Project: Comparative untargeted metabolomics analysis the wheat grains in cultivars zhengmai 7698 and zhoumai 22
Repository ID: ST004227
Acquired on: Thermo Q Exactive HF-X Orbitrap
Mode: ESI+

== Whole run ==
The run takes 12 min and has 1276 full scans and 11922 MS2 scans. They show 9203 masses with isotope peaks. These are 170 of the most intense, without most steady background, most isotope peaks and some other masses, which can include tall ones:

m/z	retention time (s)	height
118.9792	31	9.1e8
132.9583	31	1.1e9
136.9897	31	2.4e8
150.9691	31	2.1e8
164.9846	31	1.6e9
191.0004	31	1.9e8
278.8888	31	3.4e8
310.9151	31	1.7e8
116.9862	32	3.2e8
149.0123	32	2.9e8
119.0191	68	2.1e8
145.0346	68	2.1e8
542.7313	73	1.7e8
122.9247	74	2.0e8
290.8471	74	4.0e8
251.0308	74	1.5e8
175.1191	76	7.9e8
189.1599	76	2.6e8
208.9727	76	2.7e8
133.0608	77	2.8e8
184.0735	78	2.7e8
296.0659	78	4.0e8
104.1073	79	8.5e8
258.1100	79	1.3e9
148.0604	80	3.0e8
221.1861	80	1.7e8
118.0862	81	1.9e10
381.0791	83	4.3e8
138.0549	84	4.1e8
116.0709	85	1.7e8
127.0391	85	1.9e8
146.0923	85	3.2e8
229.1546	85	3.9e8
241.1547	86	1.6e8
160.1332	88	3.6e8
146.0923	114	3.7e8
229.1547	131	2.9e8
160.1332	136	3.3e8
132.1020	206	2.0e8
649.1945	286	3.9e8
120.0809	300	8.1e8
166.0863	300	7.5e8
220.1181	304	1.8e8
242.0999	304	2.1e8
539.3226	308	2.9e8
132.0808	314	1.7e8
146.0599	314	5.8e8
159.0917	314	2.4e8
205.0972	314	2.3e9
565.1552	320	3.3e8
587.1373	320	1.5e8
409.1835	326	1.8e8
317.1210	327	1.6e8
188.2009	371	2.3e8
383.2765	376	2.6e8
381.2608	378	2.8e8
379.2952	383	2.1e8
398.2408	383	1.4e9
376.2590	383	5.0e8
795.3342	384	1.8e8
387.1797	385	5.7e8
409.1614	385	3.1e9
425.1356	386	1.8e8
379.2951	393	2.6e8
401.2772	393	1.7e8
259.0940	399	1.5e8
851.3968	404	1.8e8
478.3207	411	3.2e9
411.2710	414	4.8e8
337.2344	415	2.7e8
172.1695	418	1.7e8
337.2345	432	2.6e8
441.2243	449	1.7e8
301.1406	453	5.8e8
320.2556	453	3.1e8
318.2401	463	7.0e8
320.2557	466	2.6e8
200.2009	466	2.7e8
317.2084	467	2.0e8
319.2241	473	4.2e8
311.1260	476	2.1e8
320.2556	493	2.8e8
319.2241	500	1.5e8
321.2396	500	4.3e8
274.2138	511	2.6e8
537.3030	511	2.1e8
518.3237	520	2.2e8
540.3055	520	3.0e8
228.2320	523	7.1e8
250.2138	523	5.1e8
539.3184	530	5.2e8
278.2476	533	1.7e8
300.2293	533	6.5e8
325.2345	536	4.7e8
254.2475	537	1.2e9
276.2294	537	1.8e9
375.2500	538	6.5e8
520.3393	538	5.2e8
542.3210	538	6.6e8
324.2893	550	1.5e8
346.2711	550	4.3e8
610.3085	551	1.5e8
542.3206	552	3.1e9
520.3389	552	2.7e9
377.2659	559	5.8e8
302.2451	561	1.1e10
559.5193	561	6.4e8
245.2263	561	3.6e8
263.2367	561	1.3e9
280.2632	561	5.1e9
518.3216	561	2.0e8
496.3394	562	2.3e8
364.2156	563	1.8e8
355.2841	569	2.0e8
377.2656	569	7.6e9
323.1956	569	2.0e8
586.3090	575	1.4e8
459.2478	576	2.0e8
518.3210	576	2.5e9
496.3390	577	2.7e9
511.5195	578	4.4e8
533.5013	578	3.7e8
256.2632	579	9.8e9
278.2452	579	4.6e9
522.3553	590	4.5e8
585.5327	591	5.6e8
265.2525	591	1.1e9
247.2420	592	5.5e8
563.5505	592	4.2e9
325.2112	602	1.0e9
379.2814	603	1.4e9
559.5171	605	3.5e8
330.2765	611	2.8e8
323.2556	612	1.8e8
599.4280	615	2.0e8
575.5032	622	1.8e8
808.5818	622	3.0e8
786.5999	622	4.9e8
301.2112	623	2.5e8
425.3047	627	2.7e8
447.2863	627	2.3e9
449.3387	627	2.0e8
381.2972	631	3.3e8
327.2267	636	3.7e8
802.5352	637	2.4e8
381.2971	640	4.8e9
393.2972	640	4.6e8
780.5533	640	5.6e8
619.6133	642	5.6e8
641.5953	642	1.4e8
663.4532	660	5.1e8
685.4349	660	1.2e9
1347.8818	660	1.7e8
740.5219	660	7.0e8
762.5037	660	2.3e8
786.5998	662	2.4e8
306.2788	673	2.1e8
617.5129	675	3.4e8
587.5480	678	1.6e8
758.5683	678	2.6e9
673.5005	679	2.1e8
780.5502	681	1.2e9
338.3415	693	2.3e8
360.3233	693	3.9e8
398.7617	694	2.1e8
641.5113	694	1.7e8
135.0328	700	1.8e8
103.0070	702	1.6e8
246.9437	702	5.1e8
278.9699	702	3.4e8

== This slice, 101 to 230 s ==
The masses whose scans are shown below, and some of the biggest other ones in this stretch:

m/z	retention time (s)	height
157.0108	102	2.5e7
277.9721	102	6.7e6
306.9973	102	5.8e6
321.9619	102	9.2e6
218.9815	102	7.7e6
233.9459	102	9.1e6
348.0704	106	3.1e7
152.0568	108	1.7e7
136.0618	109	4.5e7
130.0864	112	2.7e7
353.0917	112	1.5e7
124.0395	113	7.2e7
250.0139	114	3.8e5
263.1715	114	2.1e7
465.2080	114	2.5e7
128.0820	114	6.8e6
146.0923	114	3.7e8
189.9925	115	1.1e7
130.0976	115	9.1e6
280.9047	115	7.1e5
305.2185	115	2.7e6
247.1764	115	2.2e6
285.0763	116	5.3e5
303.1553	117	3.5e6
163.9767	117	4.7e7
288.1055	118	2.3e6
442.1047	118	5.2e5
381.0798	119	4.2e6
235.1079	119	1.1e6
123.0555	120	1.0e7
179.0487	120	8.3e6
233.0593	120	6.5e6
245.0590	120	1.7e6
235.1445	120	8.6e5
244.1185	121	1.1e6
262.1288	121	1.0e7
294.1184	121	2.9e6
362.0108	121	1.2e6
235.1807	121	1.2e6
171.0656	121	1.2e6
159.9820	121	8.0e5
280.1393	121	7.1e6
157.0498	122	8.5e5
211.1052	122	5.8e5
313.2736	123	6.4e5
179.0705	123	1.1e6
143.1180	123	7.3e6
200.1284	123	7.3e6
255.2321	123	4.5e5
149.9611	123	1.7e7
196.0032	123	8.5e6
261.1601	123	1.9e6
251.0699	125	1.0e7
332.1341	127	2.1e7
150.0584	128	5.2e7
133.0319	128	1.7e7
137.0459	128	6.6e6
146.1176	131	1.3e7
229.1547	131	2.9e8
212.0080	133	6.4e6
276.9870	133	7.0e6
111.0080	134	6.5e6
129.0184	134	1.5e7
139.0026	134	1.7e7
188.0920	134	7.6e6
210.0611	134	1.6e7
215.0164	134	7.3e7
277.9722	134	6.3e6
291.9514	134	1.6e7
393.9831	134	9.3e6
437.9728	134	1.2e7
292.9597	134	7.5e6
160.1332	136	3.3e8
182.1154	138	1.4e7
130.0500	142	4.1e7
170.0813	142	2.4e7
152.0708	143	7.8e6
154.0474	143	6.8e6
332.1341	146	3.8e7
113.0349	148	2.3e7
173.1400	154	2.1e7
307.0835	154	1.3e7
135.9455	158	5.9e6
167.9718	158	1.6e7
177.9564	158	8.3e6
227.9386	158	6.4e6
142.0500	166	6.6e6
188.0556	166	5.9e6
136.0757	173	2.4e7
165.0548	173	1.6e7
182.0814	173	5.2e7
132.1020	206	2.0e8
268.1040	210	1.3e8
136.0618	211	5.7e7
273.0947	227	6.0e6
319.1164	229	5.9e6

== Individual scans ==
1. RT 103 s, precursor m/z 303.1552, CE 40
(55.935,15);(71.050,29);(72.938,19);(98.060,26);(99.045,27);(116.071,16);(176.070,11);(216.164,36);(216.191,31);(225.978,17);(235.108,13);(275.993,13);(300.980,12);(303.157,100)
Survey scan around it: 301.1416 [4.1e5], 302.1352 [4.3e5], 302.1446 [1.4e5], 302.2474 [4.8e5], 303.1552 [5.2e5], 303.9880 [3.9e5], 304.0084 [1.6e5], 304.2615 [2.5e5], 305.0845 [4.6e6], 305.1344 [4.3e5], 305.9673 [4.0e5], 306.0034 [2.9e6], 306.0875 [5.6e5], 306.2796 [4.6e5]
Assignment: Ion formula C13H23N2O6+; adduct and structure open. This scan alone may not settle the call.

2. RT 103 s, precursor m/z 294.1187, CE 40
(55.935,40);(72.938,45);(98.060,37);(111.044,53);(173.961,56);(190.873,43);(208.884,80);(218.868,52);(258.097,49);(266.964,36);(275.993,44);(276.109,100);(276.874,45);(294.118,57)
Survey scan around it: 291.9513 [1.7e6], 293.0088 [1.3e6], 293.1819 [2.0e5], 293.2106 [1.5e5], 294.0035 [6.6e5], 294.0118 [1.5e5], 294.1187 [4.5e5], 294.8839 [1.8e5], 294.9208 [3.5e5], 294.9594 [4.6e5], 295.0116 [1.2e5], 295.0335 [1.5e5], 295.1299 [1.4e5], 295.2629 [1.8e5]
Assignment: Probably not a sample metabolite as such: iron adduct ion, FeC11H28NO2S+. This scan alone may not settle the call. Confidence 0.81. The spectrum may be mixed.

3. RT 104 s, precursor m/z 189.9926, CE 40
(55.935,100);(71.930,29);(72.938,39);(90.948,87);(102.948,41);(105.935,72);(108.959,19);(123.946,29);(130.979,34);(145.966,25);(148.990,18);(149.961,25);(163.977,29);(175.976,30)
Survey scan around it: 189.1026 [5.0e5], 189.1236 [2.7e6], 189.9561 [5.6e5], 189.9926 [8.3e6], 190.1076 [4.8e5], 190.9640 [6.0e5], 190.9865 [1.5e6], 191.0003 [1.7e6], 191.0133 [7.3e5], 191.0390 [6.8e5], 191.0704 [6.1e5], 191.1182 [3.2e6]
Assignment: Likely inorganic or metal-containing ion. Confidence 0.80.

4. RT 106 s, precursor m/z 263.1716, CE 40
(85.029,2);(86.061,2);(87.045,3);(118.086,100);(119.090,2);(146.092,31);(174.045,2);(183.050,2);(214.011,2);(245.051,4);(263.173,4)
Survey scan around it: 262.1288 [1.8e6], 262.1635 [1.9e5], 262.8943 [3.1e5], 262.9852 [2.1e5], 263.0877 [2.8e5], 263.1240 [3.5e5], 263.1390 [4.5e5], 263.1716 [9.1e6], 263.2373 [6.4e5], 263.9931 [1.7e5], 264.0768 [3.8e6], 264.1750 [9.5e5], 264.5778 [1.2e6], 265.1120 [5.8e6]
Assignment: Candidate ion formulas, none certain: C10H23N4O4+, score 0.48. Small ions: 146.092 C5H12N3O2+, 118.086 C5H12NO2+.

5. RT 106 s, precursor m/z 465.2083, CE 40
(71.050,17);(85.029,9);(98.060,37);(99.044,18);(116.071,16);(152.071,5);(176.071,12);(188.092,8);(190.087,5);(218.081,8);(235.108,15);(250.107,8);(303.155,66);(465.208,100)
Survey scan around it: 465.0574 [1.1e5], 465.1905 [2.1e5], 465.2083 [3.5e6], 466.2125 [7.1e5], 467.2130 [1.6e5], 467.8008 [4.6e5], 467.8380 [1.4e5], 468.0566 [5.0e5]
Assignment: [M+H]+ of C19H32N2O11; a weak lead is COC1=C(NC(CCC(N)=O)COC2OC(CO)C(O)C(O)C2O)CC(O)(CO)CC1=O or something close to it. Confidence 0.51.
Ranked candidates for C19H32N2O11 [M+H]+:
COC1=C(NC(CCC(N)=O)COC2OC(CO)C(O)C(O)C2O)CC(O)(CO)CC1=O (0.26)
COC1=C(NC(CCC(N)=O)COC2C(CO)OC(O)C(O)C2O)CC(O)(CO)CC1=O (0.13)
none of these (0.61)
Assigned peaks:
71.050 C4H7O+
85.029 C4H5O2+
98.060 C5H8NO+
99.044 C5H7O2+
116.071 C5H10NO2+
152.071 C8H10NO2+
176.071 C10H10NO2+
188.092 C8H14NO4+
190.087 C11H12NO2+
235.108 C12H15N2O3+
250.107 C13H16NO4+
303.155 C13H23N2O6+
465.208 precursor

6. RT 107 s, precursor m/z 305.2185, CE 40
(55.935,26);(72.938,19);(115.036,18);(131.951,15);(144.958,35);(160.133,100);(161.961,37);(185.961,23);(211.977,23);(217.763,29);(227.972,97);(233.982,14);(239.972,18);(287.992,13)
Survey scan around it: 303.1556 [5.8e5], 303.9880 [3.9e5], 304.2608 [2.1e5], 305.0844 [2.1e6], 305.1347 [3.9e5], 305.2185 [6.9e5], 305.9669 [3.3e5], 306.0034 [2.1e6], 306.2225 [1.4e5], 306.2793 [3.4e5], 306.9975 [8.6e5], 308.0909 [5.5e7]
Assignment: Small ions: 160.133 C8H18NO2+. The spectrum may be mixed.

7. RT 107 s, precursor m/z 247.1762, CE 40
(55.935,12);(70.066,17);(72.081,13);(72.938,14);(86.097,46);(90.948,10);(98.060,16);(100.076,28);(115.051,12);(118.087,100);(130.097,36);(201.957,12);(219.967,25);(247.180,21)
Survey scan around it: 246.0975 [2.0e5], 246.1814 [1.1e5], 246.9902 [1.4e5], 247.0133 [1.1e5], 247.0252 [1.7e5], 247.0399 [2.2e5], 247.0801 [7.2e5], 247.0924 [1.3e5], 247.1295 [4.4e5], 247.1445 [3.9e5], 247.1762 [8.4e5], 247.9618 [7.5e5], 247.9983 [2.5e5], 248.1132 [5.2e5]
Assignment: Candidate ion formulas, none certain: C10H23N4O3+, score 0.21. Small ions: 130.097 C5H12N3O+, 118.087 C5H12NO2+, 115.051 C4H7N2O2+, 100.076 C5H10NO+, 98.060 C5H8NO+, 86.097 C5H12N+, 72.081 C4H10N+, 70.066 C4H8N+. The spectrum may be mixed.

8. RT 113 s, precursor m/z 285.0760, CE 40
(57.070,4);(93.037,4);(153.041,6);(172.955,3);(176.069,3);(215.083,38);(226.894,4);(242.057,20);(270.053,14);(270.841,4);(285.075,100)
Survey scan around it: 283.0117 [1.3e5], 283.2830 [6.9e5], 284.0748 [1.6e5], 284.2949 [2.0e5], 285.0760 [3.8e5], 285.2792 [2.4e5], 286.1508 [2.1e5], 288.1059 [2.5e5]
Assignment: Tentative composition C16H13O5+.

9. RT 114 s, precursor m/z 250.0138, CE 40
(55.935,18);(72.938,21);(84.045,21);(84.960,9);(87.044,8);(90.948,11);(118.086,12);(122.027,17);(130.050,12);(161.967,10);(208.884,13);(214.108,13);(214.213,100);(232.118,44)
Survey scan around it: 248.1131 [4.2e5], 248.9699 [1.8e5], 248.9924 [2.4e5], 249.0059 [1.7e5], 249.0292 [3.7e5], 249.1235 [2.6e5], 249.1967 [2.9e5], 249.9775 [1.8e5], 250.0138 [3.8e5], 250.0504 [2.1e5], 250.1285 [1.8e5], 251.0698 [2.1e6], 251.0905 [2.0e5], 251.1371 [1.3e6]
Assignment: Tentative composition C9H9NNaO4S+. This ion alone may not settle the call. Some main peaks are unassigned, so the spectrum may be mixed. The spectrum may be mixed.

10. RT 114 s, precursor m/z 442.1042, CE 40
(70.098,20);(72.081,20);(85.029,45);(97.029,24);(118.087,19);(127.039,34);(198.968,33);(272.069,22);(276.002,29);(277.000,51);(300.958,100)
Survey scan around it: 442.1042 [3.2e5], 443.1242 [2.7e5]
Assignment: Small ions: 127.039 C6H7O3+, 118.087 C5H12NO2+, 97.029 C5H5O2+, 85.029 C4H5O2+, 72.081 C4H10N+.

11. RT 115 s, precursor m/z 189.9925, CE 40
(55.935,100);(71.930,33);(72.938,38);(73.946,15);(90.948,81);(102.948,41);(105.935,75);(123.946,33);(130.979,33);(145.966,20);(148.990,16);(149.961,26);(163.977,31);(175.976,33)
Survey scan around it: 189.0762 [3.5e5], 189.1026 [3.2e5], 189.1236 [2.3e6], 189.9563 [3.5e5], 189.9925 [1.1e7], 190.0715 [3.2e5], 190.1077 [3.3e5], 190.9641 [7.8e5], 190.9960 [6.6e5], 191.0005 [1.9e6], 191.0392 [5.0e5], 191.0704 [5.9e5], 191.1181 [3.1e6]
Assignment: Likely inorganic or metal-containing ion. Confidence 0.80.

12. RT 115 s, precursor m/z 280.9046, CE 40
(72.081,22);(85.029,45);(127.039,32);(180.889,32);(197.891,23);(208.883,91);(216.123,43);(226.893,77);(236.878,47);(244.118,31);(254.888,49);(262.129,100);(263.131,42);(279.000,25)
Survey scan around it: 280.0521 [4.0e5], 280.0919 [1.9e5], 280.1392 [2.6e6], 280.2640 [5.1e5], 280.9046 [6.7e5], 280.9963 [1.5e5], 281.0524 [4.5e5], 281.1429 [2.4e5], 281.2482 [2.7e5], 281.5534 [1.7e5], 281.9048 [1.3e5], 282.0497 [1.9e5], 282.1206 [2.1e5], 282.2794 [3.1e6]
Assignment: Likely inorganic or metal-containing ion. This scan alone may not settle the call. Confidence 0.78. The spectrum may be mixed.

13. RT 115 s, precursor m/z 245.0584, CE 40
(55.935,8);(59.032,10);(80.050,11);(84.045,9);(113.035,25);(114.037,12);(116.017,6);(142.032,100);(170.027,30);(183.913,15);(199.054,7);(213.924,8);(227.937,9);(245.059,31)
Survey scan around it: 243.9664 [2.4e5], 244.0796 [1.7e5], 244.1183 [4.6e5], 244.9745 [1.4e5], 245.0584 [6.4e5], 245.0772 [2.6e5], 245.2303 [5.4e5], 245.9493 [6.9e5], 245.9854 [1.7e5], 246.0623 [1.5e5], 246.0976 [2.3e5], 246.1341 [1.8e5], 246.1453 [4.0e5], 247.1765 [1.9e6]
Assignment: Likely formula C9H12N2O4S ([M+H]+, ion C9H13N2O4S+). Confidence 0.74. Class: Carboxylic acids and derivatives. The spectrum may be mixed.
Ranked candidates for C9H12N2O4S [M+H]+:
O=C(O)CNC(=O)C1CSC2CCC(=O)N21 (in silico) (0.13)
none of these (0.87)
Assigned peaks:
80.050 C5H6N+
84.045 C4H6NO+
113.035 C4H5N2O2+
116.017 C4H6NOS+
142.032 C6H8NOS+
170.027 C7H8NO2S+
199.054 C8H11N2O2S+
245.059 precursor

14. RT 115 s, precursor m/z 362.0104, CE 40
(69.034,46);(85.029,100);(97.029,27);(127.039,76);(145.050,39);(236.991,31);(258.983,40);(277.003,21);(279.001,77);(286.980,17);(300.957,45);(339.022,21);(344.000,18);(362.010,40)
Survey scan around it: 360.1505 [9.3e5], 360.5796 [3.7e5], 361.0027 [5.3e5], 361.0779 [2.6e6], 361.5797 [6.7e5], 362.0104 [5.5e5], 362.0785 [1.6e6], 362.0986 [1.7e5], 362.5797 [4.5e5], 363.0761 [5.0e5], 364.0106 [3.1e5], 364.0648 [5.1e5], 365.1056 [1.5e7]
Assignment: Small ions: 97.029 C5H5O2+, 85.029 C4H5O2+, 69.034 C4H5O+. The spectrum may be mixed.

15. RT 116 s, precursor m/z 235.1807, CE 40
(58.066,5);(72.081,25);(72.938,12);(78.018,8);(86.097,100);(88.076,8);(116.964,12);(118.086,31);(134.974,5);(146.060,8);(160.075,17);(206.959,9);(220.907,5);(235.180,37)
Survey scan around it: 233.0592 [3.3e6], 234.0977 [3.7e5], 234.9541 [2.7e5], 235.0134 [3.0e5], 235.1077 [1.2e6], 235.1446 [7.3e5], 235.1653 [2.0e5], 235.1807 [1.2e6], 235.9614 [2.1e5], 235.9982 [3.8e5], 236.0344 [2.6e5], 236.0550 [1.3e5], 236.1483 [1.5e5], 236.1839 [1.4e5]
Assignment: Likely formula C14H22N2O ([M+H]+, ion C14H23N2O+). Confidence 0.89. Class: Carboxylic acids and derivatives. The spectrum may be mixed.
Assigned peaks:
58.066 C3H8N+
72.081 C4H10N+
86.097 C5H12N+
88.076 C4H10NO+
235.180 precursor

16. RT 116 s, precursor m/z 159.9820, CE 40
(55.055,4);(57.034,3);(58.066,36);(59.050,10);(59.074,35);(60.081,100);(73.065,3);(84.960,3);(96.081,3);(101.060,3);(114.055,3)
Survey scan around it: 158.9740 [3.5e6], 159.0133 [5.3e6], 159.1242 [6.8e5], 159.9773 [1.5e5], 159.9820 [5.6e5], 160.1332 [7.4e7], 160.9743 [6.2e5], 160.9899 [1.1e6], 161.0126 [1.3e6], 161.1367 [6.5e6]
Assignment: No annotation. The spectrum may be mixed.

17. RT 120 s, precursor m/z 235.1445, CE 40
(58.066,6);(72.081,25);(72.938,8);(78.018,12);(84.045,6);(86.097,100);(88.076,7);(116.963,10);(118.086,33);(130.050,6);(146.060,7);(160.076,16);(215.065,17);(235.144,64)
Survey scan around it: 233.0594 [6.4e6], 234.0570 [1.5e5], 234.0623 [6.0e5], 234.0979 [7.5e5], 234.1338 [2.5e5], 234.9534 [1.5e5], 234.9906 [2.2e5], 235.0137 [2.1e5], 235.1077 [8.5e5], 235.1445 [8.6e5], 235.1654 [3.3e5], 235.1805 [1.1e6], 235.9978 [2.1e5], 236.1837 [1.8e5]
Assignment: Tentative composition C13H19N2O2+. The call may need more than this one scan. Confidence 0.65. The spectrum may be mixed.
Ranked candidates for C13H18N2O2 [M+H]+:
CC(O)CNCCc1c[nH]c2ccc(O)cc12 (0.29)
none of these (0.71)
Assigned peaks:
58.066 C3H8N+
72.081 C4H10N+
84.045 C4H6NO+
86.097 C5H12N+
88.076 C4H10NO+
118.086 C5H12NO2+
146.060 C9H8NO+
160.076 C10H10NO+
235.144 precursor

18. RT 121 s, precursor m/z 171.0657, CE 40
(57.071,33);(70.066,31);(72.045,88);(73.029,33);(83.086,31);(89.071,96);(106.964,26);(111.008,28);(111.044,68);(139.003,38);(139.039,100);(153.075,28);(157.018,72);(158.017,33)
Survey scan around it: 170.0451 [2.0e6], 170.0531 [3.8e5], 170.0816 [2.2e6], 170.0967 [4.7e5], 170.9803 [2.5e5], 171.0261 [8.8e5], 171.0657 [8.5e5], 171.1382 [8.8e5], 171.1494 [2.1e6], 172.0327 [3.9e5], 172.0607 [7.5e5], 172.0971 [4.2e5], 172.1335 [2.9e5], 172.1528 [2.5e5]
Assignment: Mass differences fit CH4O to 139.039, C2H4O2 to 111.044. Small ions: 111.044 C6H7O2+, 111.008 C5H3O3+, 89.071 C3H9N2O+, 83.086 C6H11+, 73.029 C3H5O2+, 57.071 C4H9+. The spectrum may be mixed.

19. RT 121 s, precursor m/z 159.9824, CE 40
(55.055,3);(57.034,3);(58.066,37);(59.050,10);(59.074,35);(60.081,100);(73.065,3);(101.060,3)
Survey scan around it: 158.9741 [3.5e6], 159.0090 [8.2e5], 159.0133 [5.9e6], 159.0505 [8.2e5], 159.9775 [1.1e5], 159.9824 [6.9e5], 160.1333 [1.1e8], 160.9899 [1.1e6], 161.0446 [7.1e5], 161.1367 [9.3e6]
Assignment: No annotation. The spectrum may be mixed.

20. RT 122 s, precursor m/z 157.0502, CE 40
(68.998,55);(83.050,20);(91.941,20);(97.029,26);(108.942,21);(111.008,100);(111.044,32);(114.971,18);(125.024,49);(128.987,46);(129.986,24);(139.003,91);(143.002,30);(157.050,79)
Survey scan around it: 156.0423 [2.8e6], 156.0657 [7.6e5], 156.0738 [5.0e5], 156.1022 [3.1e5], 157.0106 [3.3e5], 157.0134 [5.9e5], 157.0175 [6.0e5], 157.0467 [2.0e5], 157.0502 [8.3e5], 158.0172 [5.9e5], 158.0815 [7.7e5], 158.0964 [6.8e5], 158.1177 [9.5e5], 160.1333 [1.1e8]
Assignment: Mass differences fit CH4O to 125.024, CH2O2 to 111.044, C2H6O to 111.008. Small ions: 125.024 C6H5O3+, 111.044 C6H7O2+, 111.008 C5H3O3+, 97.029 C5H5O2+, 83.050 C5H7O+. The spectrum may be mixed.

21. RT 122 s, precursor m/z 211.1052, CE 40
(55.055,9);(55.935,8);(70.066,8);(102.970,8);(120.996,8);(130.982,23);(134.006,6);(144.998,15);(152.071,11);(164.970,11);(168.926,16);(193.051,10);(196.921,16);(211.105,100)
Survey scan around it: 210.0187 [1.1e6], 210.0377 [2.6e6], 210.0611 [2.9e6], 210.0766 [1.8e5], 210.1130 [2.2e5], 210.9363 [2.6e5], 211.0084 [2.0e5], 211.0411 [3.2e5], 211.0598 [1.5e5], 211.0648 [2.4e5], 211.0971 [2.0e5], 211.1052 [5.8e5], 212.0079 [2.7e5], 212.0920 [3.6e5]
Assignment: Small ions: 70.066 C4H8N+, 55.055 C4H7+. The spectrum may be mixed.

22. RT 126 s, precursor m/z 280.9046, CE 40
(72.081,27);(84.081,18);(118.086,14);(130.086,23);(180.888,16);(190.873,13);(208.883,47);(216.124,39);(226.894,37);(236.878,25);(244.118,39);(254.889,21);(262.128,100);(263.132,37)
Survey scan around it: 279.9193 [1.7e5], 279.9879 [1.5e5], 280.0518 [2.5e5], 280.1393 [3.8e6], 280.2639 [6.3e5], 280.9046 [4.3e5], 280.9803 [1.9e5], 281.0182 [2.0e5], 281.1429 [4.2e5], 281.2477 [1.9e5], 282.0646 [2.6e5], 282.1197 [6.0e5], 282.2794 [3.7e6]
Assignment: Likely inorganic or metal-containing ion. This scan alone may not settle the call. Confidence 0.78. The spectrum may be mixed.

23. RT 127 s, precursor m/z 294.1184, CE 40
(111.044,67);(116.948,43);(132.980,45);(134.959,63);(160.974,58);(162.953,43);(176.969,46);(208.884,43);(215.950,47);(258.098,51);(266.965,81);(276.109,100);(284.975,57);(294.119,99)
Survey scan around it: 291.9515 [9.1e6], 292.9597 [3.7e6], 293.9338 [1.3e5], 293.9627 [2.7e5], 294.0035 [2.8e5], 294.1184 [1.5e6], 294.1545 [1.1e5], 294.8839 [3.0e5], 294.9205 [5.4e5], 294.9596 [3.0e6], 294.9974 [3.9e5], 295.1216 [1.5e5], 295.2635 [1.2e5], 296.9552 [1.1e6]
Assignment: Likely formula C11H19NO8 ([M+H]+, ion C11H20NO8+). Some main peaks are unassigned, so the spectrum may be mixed.

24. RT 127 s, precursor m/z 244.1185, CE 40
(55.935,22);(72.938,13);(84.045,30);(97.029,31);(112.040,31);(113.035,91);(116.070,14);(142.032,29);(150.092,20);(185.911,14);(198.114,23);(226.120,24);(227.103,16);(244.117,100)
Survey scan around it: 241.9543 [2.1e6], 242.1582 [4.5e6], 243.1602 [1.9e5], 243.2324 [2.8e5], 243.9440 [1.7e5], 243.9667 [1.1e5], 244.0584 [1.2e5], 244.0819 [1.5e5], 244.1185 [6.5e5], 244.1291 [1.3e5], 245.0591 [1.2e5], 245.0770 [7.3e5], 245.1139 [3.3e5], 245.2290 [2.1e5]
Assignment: Tentative composition C11H18NO5+. This ion alone may not settle the call. The spectrum may be mixed.

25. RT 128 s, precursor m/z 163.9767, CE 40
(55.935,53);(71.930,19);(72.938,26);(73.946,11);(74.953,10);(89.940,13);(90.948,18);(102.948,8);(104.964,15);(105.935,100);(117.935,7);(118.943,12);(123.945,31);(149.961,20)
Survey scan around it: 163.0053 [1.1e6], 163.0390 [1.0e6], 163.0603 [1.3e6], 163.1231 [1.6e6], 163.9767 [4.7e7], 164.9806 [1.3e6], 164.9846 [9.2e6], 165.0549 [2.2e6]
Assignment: Likely inorganic or metal-containing ion. Confidence 0.80.

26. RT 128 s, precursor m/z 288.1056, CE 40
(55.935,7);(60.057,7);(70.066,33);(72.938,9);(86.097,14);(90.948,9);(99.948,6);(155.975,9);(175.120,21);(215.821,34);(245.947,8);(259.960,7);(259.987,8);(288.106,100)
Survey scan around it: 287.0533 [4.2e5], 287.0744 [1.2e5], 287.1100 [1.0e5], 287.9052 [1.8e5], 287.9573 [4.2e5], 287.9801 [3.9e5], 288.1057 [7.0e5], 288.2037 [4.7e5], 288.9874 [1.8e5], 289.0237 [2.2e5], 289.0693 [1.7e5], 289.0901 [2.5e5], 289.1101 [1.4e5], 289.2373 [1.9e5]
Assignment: Tentative composition C10H19NNaO7+. This ion alone may not settle the call. The spectrum may be mixed.

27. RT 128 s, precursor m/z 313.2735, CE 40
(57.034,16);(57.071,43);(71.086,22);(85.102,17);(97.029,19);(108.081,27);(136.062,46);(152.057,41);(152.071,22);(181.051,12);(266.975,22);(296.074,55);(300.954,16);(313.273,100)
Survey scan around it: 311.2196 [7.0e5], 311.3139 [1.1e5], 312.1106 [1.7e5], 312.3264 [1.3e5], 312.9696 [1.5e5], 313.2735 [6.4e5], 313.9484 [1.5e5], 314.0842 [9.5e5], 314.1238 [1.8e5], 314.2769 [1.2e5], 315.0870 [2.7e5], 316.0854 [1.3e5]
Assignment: Small ions: 108.081 C7H10N+, 97.029 C5H5O2+, 85.102 C6H13+, 71.086 C5H11+, 57.071 C4H9+.

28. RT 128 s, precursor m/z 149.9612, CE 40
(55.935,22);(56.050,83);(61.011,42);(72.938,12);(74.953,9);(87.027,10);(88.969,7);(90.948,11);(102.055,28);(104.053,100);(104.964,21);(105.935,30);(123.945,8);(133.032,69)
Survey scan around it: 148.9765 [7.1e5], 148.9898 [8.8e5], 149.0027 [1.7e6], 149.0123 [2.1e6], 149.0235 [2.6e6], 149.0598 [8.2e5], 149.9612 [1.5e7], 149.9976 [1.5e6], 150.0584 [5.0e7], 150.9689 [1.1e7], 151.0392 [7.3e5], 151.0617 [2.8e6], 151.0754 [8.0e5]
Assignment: Likely inorganic or metal-containing ion. Confidence 0.80. The spectrum may be mixed.

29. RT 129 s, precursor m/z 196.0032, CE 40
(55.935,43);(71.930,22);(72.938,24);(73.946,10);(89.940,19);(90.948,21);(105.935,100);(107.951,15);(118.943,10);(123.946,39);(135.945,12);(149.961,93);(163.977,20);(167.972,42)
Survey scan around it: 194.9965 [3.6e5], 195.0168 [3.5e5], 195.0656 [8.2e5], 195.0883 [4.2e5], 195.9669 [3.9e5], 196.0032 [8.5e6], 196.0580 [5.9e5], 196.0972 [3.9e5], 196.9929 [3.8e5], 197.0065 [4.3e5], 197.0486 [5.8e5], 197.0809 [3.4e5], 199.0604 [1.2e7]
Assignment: Likely inorganic or metal-containing ion. Confidence 0.80.

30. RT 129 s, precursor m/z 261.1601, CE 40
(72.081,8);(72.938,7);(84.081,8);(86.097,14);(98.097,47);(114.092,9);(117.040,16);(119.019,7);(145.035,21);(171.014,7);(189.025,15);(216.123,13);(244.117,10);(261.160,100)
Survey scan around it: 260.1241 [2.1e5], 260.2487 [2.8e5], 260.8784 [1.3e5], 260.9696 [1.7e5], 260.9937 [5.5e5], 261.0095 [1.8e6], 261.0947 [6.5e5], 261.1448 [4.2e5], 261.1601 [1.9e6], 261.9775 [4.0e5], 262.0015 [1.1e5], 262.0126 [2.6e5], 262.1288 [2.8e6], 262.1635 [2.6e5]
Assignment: Small ions: 114.092 C6H12NO+, 98.097 C6H12N+, 86.097 C5H12N+, 84.081 C5H10N+, 72.081 C4H10N+. The spectrum may be mixed.

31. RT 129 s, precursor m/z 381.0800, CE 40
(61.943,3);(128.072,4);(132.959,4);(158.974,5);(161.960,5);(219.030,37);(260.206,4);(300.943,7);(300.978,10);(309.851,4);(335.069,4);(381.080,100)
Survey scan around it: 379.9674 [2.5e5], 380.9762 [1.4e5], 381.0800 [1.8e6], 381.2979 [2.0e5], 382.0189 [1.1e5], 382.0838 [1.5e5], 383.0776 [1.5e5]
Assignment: Likely inorganic or metal-containing ion. This scan alone may not settle the call. Confidence 0.77.

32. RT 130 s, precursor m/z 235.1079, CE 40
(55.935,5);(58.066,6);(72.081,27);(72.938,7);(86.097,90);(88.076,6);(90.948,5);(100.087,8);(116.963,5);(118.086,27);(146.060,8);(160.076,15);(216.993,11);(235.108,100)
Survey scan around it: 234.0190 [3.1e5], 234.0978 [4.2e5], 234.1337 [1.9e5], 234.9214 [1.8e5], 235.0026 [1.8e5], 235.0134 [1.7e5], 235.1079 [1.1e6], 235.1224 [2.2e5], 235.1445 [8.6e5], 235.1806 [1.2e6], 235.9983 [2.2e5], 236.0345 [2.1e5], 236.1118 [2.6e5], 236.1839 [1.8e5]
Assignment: Tentative composition C12H15N2O3+. The spectrum may be mixed.

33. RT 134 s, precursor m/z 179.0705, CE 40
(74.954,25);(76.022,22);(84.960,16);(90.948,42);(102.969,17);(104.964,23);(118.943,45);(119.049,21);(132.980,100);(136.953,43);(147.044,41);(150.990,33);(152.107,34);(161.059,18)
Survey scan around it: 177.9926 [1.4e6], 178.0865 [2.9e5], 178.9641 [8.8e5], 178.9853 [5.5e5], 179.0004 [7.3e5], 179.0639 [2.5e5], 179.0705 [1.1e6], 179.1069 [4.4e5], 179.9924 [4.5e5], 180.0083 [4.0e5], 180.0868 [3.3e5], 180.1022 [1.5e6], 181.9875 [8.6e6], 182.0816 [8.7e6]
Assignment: Mass differences fit CH4O to 147.044. The spectrum may be mixed.

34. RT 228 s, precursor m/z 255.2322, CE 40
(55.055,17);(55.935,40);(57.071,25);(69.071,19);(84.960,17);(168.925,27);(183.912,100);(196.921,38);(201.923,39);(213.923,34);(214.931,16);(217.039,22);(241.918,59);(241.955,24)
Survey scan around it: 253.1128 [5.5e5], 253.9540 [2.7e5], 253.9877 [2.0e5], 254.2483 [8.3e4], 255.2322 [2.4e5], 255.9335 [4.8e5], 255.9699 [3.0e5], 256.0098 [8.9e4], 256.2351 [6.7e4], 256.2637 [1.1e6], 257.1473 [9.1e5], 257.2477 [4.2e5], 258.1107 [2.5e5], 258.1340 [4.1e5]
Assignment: Tentative composition C16H31O2+. The call may need more than this one scan. Some main peaks are unassigned, so the spectrum may be mixed. The spectrum may be mixed.

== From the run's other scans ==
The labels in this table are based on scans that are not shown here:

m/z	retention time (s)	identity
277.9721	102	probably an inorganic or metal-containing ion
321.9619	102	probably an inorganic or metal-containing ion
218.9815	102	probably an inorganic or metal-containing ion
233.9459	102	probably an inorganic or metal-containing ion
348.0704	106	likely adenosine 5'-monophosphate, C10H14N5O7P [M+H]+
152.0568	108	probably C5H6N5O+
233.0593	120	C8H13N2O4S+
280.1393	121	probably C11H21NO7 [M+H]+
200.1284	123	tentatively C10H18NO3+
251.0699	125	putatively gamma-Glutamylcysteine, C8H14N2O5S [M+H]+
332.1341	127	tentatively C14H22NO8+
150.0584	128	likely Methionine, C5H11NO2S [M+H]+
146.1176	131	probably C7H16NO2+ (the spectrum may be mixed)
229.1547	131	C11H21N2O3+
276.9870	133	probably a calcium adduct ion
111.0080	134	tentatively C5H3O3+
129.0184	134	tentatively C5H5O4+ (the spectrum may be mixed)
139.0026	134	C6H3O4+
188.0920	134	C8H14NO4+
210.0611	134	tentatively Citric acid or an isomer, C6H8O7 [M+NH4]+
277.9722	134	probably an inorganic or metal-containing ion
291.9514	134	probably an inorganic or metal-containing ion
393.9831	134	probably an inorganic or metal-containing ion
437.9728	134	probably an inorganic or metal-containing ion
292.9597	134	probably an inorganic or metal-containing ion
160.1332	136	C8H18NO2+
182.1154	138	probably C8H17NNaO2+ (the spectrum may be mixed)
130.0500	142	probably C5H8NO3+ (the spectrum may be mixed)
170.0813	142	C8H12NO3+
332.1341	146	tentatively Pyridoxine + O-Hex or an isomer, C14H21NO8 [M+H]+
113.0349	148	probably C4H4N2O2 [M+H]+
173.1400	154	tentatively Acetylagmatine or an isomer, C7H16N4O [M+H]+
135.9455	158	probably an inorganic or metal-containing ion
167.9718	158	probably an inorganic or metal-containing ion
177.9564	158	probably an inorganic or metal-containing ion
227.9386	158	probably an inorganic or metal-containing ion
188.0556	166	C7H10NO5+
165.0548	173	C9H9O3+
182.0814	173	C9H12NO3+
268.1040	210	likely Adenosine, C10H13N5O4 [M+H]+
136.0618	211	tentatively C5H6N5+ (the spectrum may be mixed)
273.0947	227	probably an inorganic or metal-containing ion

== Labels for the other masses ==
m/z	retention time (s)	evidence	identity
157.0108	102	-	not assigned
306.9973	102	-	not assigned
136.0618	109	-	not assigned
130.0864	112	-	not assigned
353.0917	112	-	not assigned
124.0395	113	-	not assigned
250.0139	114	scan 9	tentatively C9H9NNaO4S+ (the spectrum may be mixed)
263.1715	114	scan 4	not assigned
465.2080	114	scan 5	tentatively COC1=C(NC(CCC(N)=O)COC2OC(CO)C(O)C(O)C2O)CC(O)(CO)CC1=O or an isomer, C19H32N2O11 [M+H]+
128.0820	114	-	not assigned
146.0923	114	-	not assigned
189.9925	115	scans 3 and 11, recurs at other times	probably an inorganic or metal-containing ion (perhaps background, or a peak's tail)
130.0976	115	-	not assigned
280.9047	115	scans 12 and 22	probably an inorganic or metal-containing ion
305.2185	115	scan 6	not assigned
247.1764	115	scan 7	not assigned
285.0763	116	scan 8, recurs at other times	tentatively C16H13O5+ (perhaps background, or a peak's tail)
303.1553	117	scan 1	probably C13H23N2O6+
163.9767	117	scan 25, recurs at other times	probably an inorganic or metal-containing ion (perhaps background, or a peak's tail)
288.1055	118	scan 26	tentatively C10H19NNaO7+ (the spectrum may be mixed)
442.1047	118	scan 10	not assigned
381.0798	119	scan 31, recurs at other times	probably an inorganic or metal-containing ion (perhaps background, or a peak's tail)
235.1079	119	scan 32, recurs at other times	tentatively C12H15N2O3+ (the spectrum may be mixed) (perhaps background, or a peak's tail)
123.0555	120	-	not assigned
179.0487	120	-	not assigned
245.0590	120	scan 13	probably C9H12N2O4S [M+H]+ (the spectrum may be mixed)
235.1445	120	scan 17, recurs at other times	tentatively C13H19N2O2+ (the spectrum may be mixed) (perhaps background, or a peak's tail)
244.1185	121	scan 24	tentatively C11H18NO5+ (the spectrum may be mixed)
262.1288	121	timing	probably [M+H-H2O]+ of the molecule that gives 280.1393 (C11H21NO7)
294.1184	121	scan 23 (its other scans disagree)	probably C11H19NO8 [M+H]+ (the spectrum may be mixed)
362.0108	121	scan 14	not assigned
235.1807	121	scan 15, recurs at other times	probably C14H22N2O [M+H]+ (the spectrum may be mixed) (perhaps background, or a peak's tail)
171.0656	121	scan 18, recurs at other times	not assigned (perhaps background, or a peak's tail)
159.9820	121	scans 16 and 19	not assigned
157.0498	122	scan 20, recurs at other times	not assigned (perhaps background, or a peak's tail)
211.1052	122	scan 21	not assigned
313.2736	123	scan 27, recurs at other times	not assigned (perhaps background, or a peak's tail)
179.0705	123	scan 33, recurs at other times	not assigned (perhaps background, or a peak's tail)
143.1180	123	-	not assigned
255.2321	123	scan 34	tentatively C16H31O2+ (the spectrum may be mixed)
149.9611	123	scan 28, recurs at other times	probably an inorganic or metal-containing ion (perhaps background, or a peak's tail)
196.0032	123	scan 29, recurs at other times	probably an inorganic or metal-containing ion (perhaps background, or a peak's tail)
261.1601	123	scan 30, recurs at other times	not assigned (perhaps background, or a peak's tail)
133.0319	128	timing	probably [M+H-NH3]+ of the molecule that gives 150.0584 (likely Methionine)
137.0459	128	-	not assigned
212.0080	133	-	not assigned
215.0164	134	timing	probably [M+Na]+ of the molecule that gives 210.0611 (tentatively Citric acid or an isomer)
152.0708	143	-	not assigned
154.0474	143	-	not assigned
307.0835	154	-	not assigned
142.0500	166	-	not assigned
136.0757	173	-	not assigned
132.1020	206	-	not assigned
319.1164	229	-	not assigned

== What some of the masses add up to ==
- At 121 s, 2 masses probably come from one molecule, C11H21NO7: 280.1393 [M+H]+ and 262.1288 [M+H-H2O]+.
- At 128 s, 2 masses probably come from one molecule, likely Methionine (C5H11NO2S): 150.0584 [M+H]+ and 133.0319 [M+H-NH3]+.
- At 134 s, 2 masses probably come from one molecule, tentatively Citric acid or an isomer (C6H8O7): 210.0611 [M+NH4]+ and 215.0164 [M+Na]+.